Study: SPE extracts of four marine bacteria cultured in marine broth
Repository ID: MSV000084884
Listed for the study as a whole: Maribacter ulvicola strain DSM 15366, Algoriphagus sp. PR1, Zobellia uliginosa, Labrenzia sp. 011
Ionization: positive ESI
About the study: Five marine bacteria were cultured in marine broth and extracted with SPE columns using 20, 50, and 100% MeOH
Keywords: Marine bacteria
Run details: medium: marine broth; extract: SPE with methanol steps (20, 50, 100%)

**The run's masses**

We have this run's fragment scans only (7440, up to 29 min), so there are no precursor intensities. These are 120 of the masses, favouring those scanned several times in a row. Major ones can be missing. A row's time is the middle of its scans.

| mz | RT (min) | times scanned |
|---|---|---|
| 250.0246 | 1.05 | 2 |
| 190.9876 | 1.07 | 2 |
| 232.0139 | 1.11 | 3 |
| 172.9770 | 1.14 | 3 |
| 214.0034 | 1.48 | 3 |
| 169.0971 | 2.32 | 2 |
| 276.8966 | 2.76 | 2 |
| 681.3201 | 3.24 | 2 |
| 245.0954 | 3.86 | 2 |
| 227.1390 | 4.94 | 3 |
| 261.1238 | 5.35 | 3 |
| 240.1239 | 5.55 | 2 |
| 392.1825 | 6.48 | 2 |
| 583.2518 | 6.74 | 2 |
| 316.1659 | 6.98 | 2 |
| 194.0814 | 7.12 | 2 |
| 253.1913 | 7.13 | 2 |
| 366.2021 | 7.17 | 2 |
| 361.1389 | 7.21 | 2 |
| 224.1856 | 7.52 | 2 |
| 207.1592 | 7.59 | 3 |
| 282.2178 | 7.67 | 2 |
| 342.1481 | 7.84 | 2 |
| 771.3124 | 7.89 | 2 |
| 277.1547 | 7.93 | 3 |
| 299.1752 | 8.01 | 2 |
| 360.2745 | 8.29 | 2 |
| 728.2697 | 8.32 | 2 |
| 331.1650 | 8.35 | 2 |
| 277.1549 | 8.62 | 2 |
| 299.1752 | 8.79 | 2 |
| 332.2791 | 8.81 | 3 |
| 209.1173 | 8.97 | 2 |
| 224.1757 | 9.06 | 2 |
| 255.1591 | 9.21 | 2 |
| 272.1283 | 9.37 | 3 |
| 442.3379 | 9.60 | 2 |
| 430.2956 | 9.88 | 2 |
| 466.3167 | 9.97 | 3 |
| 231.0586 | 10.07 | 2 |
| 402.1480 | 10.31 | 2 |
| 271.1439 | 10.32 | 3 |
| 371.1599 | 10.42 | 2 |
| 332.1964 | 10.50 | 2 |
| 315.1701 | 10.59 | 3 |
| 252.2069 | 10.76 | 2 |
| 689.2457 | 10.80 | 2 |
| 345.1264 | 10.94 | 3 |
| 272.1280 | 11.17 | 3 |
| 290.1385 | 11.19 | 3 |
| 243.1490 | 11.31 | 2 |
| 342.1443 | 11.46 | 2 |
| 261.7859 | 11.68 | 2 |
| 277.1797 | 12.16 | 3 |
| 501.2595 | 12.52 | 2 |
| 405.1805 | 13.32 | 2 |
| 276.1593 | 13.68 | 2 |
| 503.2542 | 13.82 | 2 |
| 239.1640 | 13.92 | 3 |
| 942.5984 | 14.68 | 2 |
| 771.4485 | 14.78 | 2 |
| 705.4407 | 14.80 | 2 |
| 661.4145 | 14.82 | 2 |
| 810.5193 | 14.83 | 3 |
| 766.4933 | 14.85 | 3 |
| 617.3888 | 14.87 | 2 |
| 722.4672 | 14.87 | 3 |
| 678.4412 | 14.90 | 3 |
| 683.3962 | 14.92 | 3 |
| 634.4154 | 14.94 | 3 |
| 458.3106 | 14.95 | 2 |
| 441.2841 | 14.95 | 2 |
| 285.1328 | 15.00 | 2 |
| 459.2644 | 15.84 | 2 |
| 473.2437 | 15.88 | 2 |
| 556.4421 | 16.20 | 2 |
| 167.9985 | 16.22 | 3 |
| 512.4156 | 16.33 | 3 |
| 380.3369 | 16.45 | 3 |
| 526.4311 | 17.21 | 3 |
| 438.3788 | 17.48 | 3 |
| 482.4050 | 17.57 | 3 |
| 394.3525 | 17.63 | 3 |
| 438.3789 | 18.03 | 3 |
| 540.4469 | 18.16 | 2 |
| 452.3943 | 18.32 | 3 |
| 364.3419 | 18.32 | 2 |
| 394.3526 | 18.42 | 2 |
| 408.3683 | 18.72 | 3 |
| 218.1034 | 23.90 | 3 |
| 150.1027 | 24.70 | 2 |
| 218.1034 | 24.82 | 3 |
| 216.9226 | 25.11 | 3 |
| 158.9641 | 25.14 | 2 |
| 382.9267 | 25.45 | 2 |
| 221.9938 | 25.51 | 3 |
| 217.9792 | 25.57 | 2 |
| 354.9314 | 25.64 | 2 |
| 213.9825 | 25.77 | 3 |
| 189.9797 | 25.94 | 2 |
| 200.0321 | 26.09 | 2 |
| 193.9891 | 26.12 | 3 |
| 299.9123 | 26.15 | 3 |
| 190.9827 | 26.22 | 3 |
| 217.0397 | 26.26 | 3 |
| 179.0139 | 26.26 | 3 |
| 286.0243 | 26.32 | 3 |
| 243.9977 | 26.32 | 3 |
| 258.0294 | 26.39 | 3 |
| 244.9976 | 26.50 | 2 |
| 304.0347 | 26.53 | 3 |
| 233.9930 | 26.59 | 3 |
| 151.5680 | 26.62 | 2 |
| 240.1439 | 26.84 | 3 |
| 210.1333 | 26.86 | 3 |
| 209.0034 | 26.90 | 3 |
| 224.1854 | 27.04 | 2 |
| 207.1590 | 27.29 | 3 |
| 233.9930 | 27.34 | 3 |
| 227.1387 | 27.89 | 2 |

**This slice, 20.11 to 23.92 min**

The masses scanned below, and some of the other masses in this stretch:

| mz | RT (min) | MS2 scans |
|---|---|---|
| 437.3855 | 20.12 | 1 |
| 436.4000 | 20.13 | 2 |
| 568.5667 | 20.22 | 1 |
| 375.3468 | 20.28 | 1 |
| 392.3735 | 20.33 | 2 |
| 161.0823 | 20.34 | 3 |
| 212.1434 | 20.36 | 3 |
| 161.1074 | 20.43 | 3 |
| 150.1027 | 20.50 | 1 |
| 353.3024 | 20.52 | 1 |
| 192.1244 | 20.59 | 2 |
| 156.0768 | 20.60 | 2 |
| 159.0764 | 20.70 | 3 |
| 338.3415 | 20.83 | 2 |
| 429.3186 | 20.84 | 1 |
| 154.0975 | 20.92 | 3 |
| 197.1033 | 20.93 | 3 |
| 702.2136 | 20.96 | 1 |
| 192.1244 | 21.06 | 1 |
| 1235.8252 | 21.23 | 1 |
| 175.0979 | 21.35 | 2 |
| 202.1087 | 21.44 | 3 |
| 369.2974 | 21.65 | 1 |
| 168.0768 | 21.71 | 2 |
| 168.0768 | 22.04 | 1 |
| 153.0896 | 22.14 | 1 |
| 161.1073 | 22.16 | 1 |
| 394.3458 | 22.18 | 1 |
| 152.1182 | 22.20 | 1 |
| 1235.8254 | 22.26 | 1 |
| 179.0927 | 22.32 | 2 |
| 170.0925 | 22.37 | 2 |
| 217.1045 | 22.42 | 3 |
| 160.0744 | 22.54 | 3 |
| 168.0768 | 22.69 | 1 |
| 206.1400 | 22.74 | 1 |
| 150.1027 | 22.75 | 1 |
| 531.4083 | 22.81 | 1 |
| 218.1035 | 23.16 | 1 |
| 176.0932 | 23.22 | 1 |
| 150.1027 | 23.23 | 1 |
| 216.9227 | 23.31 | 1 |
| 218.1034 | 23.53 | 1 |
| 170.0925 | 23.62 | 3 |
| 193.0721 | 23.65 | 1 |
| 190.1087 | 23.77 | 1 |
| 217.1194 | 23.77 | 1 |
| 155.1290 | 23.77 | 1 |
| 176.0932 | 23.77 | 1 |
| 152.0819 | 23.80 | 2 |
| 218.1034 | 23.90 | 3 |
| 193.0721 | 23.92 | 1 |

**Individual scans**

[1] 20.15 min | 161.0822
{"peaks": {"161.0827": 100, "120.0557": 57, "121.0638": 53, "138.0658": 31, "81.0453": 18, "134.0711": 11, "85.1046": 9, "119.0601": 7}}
Ion formula C8H9N4+; adduct and structure open.
Peaks:
81.0453 C4H5N2+ (C4H4N2 lost)
119.0601 C7H7N2+ (CH2N2 lost)
120.0557 C6H6N3+ (C2H3N lost)
121.0638 C6H7N3+•
134.0711 C7H8N3+ (HCN lost)
161.0827 precursor

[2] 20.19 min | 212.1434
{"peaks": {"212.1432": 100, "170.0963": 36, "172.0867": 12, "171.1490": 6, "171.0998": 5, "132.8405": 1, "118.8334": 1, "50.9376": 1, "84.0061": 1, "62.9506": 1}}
Likely formula C15H17N ([M+H]+, ion C15H18N+).
Chance of each structure:
pronethalol, CC(C)NCC(O)c1ccc2ccccc2c1 as [M+H-H2O]+: 0.14
N-phenyl-4-propan-2-ylaniline, CC(C)c1ccc(Nc2ccccc2)cc1 as [M+H]+: 0.04
other: 0.82
Peaks:
170.0963 C12H12N+ (C3H6 lost)
212.1432 precursor

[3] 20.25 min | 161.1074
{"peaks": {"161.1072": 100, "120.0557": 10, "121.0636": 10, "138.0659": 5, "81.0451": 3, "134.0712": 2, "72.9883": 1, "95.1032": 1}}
Best ion formula, uncertain: C10H13N2+.

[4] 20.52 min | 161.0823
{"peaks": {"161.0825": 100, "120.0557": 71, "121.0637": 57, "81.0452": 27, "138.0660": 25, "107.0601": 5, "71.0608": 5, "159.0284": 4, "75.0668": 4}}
Ion formula C8H9N4+; adduct and structure open.
Peaks:
81.0452 C4H5N2+ (C4H4N2 lost)
107.0601 C6H7N2+ (C2H2N2 lost)
120.0557 C6H6N3+ (C2H3N lost)
121.0637 C6H7N3+•
161.0825 precursor

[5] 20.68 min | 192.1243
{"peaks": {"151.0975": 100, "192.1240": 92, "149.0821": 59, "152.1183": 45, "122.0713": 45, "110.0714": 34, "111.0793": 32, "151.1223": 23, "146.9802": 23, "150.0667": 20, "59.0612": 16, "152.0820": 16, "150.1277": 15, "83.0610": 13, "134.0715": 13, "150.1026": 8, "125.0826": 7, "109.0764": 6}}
Ion formula C9H14N5+; adduct and structure open.
Peaks:
59.0612 C2H7N2+
83.0610 C4H7N2+
109.0764 C6H9N2+ (C3H5N3 lost)
110.0714 C5H8N3+ (C4H6N2 lost)
122.0713 C6H8N3+ (C3H6N2 lost)
125.0826 C5H9N4+ (C4H5N lost)
134.0715 C7H8N3+ (C2H6N2 lost)
149.0821 C7H9N4+ (C2H5N lost)
150.1026 C8H12N3+ (CH2N2 lost)
151.0975 C7H11N4+ (C2H3N lost)
152.1183 C8H14N3+ (CN2 lost)
192.1240 precursor

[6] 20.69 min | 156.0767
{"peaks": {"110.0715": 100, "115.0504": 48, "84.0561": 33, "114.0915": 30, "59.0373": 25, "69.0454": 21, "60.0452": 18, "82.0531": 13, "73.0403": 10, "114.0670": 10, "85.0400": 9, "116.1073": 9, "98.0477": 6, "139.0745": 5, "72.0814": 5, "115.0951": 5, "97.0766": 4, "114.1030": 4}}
Ion formula C6H10N3O2+; adduct and structure open.
Peaks:
60.0452 C2H6NO+ (C4H4N2O lost)
69.0454 C3H5N2+ (C3H5NO2 lost)
72.0814 C4H10N+ (C2N2O2 lost)
73.0403 C2H5N2O+ (C4H5NO lost)
84.0561 C3H6N3+ (C3H4O2 lost)
85.0400 C3H5N2O+ (C3H5NO lost)
97.0766 C5H9N2+ (CHNO2 lost)
110.0715 C5H8N3+ (CH2O2 lost)
114.0670 C4H8N3O+ (C2H2O lost)
115.0504 C4H7N2O2+ (C2H3N lost)

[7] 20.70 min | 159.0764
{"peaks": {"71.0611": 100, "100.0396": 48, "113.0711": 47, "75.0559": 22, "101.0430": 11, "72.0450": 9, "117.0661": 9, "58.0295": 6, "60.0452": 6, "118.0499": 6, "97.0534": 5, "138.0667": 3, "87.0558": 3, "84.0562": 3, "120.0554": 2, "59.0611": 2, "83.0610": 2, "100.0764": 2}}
Likely formula C6H10N2O3 ([M+H]+, ion C6H11N2O3+).
Peaks:
58.0295 C2H4NO+
60.0452 C2H6NO+ (C4H5NO2 lost)
71.0611 C3H7N2+ (C3H4O3 lost)
72.0450 C3H6NO+ (C3H5NO2 lost)
75.0559 C2H7N2O+ (C4H4O2 lost)
100.0396 C4H6NO2+ (C2H5NO lost)
113.0711 C5H9N2O+ (CH2O2 lost)
117.0661 C4H9N2O2+ (C2H2O lost)
118.0499 C4H8NO3+ (C2H3N lost)

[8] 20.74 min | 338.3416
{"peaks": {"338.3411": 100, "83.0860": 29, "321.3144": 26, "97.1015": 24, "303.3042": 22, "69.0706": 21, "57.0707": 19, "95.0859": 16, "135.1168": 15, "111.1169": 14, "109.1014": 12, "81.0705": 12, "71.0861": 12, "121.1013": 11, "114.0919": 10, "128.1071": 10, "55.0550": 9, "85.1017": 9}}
Likely formula C22H43NO ([M+H]+, ion C22H44NO+). Likely class: Fatty Acyls.
Peaks:
55.0550 C4H7+
57.0707 C4H9+
69.0706 C5H9+
71.0861 C5H11+
81.0705 C6H9+
83.0860 C6H11+
85.1017 C6H13+
95.0859 C7H11+
97.1015 C7H13+
109.1014 C8H13+
111.1169 C8H15+
114.0919 C6H12NO+
121.1013 C9H13+
128.1071 C7H14NO+
135.1168 C10H15+
303.3042 C22H39+ (H2O + NH3 lost)
321.3144 C22H41O+ (NH3 lost)
338.3411 precursor

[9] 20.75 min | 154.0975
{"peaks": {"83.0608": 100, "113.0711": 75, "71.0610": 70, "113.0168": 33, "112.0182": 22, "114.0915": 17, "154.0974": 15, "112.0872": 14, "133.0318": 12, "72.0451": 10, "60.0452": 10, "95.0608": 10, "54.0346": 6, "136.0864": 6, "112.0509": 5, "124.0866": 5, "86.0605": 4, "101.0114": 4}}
Ion formula C7H12N3O+; adduct and structure open.
Peaks:
54.0346 C3H4N+
60.0452 C2H6NO+ (C5H6N2 lost)
71.0610 C3H7N2+ (C4H5NO lost)
72.0451 C3H6NO+ (C4H6N2 lost)
83.0608 C4H7N2+ (C3H5NO lost)
86.0605 C4H8NO+ (C3H4N2 lost)
95.0608 C5H7N2+ (C2H5NO lost)
112.0509 C4H6N3O+ (C3H6 lost)
112.0872 C5H10N3+ (C2H2O lost)
113.0711 C5H9N2O+ (C2H3N lost)
114.0915 C6H12NO+ (CN2 lost)
124.0866 C6H10N3+ (CH2O lost)
136.0864 C7H10N3+ (H2O lost)
154.0974 precursor

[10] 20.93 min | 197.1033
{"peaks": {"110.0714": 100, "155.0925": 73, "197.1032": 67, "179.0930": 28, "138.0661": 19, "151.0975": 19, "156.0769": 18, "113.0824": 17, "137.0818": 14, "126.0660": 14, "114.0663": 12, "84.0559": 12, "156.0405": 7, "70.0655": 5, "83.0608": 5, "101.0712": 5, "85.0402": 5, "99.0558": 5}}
Likely formula C8H12N4O2 ([M+H]+, ion C8H13N4O2+).
Peaks:
70.0655 C4H8N+
83.0608 C4H7N2+
84.0559 C3H6N3+
85.0402 C3H5N2O+
99.0558 C4H7N2O+ (C4H6N2O lost)
101.0712 C4H9N2O+ (C4H4N2O lost)
110.0714 C5H8N3+ (C3H5NO2 lost)
113.0824 C4H9N4+ (C4H4O2 lost)
114.0663 C4H8N3O+ (C4H5NO lost)
126.0660 C5H8N3O+ (C3H5NO lost)
137.0818 C6H9N4+ (C2H4O2 lost)
138.0661 C6H8N3O+ (C2H5NO lost)
151.0975 C7H11N4+ (CH2O2 lost)
155.0925 C6H11N4O+ (C2H2O lost)
156.0769 C6H10N3O2+ (C2H3N lost)
179.0930 C8H11N4O+ (H2O lost)
197.1032 precursor

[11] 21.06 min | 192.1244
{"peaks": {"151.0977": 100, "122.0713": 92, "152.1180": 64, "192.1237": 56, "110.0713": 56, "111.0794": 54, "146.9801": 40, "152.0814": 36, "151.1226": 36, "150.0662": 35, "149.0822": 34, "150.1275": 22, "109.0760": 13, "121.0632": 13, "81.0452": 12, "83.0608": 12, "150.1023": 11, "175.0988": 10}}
Ion formula C9H14N5+; adduct and structure open.
Peaks:
81.0452 C4H5N2+
83.0608 C4H7N2+
109.0760 C6H9N2+ (C3H5N3 lost)
110.0713 C5H8N3+ (C4H6N2 lost)
121.0632 C6H7N3+•
122.0713 C6H8N3+ (C3H6N2 lost)
149.0822 C7H9N4+ (C2H5N lost)
150.1023 C8H12N3+ (CH2N2 lost)
151.0977 C7H11N4+ (C2H3N lost)
152.1180 C8H14N3+ (CN2 lost)
192.1237 precursor

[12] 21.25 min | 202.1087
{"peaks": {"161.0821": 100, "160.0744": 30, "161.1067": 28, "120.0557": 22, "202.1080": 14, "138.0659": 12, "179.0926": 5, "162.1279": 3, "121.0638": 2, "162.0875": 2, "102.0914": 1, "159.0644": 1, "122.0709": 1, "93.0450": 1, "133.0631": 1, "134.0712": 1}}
Ion formula C10H12N5+; adduct and structure open.
Peaks:
120.0557 C6H6N3+ (C4H6N2 lost)
160.0744 C8H8N4+•
161.0821 C8H9N4+ (C2H3N lost)
202.1080 precursor

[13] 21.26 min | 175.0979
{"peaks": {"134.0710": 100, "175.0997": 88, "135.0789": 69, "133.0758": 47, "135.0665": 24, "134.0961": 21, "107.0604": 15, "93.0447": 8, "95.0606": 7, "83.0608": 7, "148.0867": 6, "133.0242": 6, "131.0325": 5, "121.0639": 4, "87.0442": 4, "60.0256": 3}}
Ion formula C9H11N4+; adduct and structure open.
Peaks:
83.0608 C4H7N2+ (C5H4N2 lost)
93.0447 C5H5N2+ (C4H6N2 lost)
95.0606 C5H7N2+ (C4H4N2 lost)
107.0604 C6H7N2+ (C3H4N2 lost)
133.0758 C8H9N2+ (CH2N2 lost)
134.0710 C7H8N3+ (C2H3N lost)
135.0665 C6H7N4+ (C3H4 lost)
135.0789 C7H9N3+•
148.0867 C8H10N3+ (HCN lost)
175.0997 precursor

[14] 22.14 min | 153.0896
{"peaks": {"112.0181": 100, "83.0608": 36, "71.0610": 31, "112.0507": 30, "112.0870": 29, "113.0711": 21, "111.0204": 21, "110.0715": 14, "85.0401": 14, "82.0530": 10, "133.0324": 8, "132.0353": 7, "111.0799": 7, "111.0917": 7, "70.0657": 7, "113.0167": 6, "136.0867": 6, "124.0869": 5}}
Small ions: 136.0867 C7H10N3+, 113.0711 C5H9N2O+, 111.0917 C6H11N2+, 85.0401 C3H5N2O+, 83.0608 C4H7N2+.

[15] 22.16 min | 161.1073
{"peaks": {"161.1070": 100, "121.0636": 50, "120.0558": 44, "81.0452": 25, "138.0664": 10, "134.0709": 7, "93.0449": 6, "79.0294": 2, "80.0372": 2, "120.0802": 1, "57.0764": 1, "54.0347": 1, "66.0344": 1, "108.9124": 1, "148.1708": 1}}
Best ion formula, uncertain: C10H13N2+.

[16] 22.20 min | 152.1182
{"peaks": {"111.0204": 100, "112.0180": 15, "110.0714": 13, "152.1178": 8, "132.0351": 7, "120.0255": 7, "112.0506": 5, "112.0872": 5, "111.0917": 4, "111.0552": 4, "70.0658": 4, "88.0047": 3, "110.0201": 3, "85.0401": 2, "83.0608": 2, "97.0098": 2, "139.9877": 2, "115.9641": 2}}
Best ion formula, uncertain: C8H14N3+. May be an in-source fragment. Much of the strong signal is not assigned to this ion.

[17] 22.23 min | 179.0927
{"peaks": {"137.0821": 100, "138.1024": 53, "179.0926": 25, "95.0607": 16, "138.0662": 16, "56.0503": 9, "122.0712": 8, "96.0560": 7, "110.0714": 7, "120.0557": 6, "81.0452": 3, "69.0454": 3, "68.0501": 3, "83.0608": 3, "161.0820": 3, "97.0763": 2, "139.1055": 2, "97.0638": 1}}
Likely formula C8H10N4O ([M+H]+, ion C8H11N4O+).
Peaks:
56.0503 C3H6N+
95.0607 C5H7N2+ (C3H4N2O lost)
96.0560 C4H6N3+ (C4H5NO lost)
110.0714 C5H8N3+ (C3H3NO lost)
120.0557 C6H6N3+ (C2H5NO lost)
122.0712 C6H8N3+ (C2H3NO lost)
137.0821 C6H9N4+ (C2H2O lost)
138.0662 C6H8N3O+ (C2H3N lost)
179.0926 precursor

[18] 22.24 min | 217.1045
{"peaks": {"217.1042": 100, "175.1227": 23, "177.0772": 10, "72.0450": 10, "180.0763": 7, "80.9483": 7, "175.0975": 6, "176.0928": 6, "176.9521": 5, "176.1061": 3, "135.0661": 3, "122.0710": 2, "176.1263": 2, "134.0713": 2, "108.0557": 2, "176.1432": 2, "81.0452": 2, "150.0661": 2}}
Small ions: 122.0710 C6H8N3+, 81.0452 C4H5N2+.

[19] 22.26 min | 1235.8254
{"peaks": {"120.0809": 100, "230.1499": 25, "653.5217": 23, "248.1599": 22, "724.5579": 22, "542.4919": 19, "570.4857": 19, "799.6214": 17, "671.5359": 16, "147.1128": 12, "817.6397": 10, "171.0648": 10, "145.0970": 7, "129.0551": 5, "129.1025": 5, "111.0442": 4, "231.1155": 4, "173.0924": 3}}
Small ions: 147.1128 C6H15N2O2+, 145.0970 C6H13N2O2+, 120.0809 C8H10N+.

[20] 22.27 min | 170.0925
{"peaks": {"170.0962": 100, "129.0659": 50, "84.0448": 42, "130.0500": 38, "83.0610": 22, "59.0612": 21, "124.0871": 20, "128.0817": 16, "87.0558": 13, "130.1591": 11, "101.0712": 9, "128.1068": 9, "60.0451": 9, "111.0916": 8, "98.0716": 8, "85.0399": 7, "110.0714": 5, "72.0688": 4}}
Neutral losses: C2H2O to 128.0817, CH2O2 to 124.0871. Small ions: 129.0659 C5H9N2O2+, 128.0817 C5H10N3O+, 111.0916 C6H11N2+, 101.0712 C4H9N2O+, 87.0558 C3H7N2O+, 85.0399 C3H5N2O+, 84.0448 C4H6NO+, 83.0610 C4H7N2+, 60.0451 C2H6NO+, 59.0612 C2H7N2+.

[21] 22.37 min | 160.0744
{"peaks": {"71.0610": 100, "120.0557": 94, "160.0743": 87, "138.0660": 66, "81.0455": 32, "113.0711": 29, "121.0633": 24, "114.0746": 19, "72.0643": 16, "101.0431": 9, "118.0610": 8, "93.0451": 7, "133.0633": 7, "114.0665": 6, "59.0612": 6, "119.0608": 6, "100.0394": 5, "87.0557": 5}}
Small ions: 119.0608 C7H7N2+, 81.0455 C4H5N2+, 59.0612 C2H7N2+.

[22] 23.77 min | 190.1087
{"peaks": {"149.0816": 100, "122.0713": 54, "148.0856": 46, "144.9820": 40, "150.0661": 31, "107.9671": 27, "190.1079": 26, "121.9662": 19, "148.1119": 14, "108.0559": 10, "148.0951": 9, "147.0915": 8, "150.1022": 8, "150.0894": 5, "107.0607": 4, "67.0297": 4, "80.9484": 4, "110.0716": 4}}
Ion formula C9H12N5+; adduct and structure open.

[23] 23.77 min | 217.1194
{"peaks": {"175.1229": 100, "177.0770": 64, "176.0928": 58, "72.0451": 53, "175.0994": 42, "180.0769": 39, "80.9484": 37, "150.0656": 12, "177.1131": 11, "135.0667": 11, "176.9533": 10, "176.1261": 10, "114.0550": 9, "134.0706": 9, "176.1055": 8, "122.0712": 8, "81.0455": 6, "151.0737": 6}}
Ion formula C10H13N6+; adduct and structure open. This ion alone may not settle the call.

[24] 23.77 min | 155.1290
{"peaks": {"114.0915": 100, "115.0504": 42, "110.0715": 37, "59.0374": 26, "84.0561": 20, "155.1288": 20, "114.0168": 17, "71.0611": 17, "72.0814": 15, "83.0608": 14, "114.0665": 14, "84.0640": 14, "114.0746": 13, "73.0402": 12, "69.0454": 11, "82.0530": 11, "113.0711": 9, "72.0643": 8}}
Likely formula C7H14N4 ([M+H]+, ion C7H15N4+).

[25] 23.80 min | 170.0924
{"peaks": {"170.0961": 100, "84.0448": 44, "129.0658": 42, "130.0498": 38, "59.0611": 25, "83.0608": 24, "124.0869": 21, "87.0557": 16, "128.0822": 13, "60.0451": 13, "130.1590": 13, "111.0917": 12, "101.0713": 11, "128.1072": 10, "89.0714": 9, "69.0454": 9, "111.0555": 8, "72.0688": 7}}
Neutral losses: C2H2O to 128.0822, CH2O2 to 124.0869. Small ions: 129.0658 C5H9N2O2+, 111.0917 C6H11N2+, 111.0555 C5H7N2O+, 101.0713 C4H9N2O+, 89.0714 C3H9N2O+, 87.0557 C3H7N2O+, 84.0448 C4H6NO+, 83.0608 C4H7N2+, 69.0454 C3H5N2+, 60.0451 C2H6NO+, 59.0611 C2H7N2+.

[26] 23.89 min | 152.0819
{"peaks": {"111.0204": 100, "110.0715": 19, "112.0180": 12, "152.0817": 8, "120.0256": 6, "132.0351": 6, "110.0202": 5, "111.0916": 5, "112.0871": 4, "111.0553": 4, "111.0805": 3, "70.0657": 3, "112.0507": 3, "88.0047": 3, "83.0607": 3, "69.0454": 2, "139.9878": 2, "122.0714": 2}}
Best ion formula, uncertain: C7H10N3O+. Much of the strong signal is not assigned to this ion.

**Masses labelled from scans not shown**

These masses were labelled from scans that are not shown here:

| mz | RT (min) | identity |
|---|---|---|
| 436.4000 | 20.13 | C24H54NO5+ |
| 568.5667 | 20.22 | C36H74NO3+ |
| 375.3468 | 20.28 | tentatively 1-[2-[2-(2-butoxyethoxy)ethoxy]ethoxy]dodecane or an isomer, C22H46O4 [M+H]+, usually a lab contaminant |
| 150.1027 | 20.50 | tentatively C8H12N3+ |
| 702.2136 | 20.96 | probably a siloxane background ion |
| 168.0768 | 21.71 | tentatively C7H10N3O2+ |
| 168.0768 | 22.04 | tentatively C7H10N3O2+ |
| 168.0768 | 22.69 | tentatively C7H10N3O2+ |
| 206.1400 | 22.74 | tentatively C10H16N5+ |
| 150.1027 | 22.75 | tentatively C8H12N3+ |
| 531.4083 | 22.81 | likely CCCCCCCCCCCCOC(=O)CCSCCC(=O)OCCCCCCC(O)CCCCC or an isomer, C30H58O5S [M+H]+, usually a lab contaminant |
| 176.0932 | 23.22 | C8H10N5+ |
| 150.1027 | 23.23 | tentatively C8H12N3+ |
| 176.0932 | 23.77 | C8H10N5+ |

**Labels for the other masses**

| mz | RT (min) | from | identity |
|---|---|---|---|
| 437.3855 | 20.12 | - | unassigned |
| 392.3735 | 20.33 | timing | probably [M+NH4]+ of the molecule that gives 375.3468 (C22H46O4), usually a lab contaminant |
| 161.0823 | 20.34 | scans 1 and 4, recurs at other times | C8H9N4+ (perhaps background, or a peak's tail) |
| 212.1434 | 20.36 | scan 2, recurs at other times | probably C15H17N [M+H]+ (perhaps background, or a peak's tail) |
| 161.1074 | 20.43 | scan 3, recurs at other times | tentatively C10H13N2+ (perhaps background, or a peak's tail) |
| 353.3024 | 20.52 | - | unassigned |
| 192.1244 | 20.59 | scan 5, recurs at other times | C9H14N5+ (perhaps background, or a peak's tail) |
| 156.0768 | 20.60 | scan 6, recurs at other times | C6H10N3O2+ (perhaps background, or a peak's tail) |
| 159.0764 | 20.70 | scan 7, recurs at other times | probably C6H10N2O3 [M+H]+ (perhaps background, or a peak's tail) |
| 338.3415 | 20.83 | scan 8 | probably C22H43NO [M+H]+ |
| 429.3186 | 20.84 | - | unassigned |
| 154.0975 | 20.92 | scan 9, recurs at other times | C7H12N3O+ (perhaps background, or a peak's tail) |
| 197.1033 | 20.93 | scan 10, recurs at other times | probably C8H12N4O2 [M+H]+ (perhaps background, or a peak's tail) |
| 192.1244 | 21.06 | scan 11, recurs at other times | C9H14N5+ (perhaps background, or a peak's tail) |
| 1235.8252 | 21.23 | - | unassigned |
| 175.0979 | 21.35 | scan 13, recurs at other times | C9H11N4+ (perhaps background, or a peak's tail) |
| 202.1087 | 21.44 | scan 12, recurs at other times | C10H12N5+ (perhaps background, or a peak's tail) |
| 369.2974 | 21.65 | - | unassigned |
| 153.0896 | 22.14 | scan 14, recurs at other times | unassigned (perhaps background, or a peak's tail) |
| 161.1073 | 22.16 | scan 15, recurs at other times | tentatively C10H13N2+ (perhaps background, or a peak's tail) |
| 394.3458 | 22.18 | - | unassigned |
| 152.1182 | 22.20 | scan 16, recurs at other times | tentatively C8H14N3+ (the spectrum may be mixed) (perhaps background, or a peak's tail) |
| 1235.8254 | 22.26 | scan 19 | unassigned |
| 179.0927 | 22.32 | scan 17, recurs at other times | probably C8H10N4O [M+H]+ (perhaps background, or a peak's tail) |
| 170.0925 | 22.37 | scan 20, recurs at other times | unassigned (perhaps background, or a peak's tail) |
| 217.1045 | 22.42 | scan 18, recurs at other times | unassigned (perhaps background, or a peak's tail) |
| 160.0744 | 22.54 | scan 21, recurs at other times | unassigned (perhaps background, or a peak's tail) |
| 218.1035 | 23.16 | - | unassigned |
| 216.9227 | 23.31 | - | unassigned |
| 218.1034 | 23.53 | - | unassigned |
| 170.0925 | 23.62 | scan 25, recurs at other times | unassigned (perhaps background, or a peak's tail) |
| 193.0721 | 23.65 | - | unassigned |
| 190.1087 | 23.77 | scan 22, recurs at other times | probably C9H12N5+ (perhaps background, or a peak's tail) |
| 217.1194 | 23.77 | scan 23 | probably C10H13N6+ |
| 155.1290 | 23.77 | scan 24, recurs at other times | probably C7H14N4 [M+H]+ (perhaps background, or a peak's tail) |
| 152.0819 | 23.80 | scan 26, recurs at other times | tentatively C7H10N3O+ (the spectrum may be mixed) (perhaps background, or a peak's tail) |
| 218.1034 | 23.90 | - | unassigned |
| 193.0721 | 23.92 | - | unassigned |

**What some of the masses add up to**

- At 20.28 min, 2 masses probably come from one molecule, tentatively 1-[2-[2-(2-butoxyethoxy)ethoxy]ethoxy]dodecane or an isomer (C22H46O4), usually a lab contaminant: 375.3468 [M+H]+ and 392.3735 [M+NH4]+.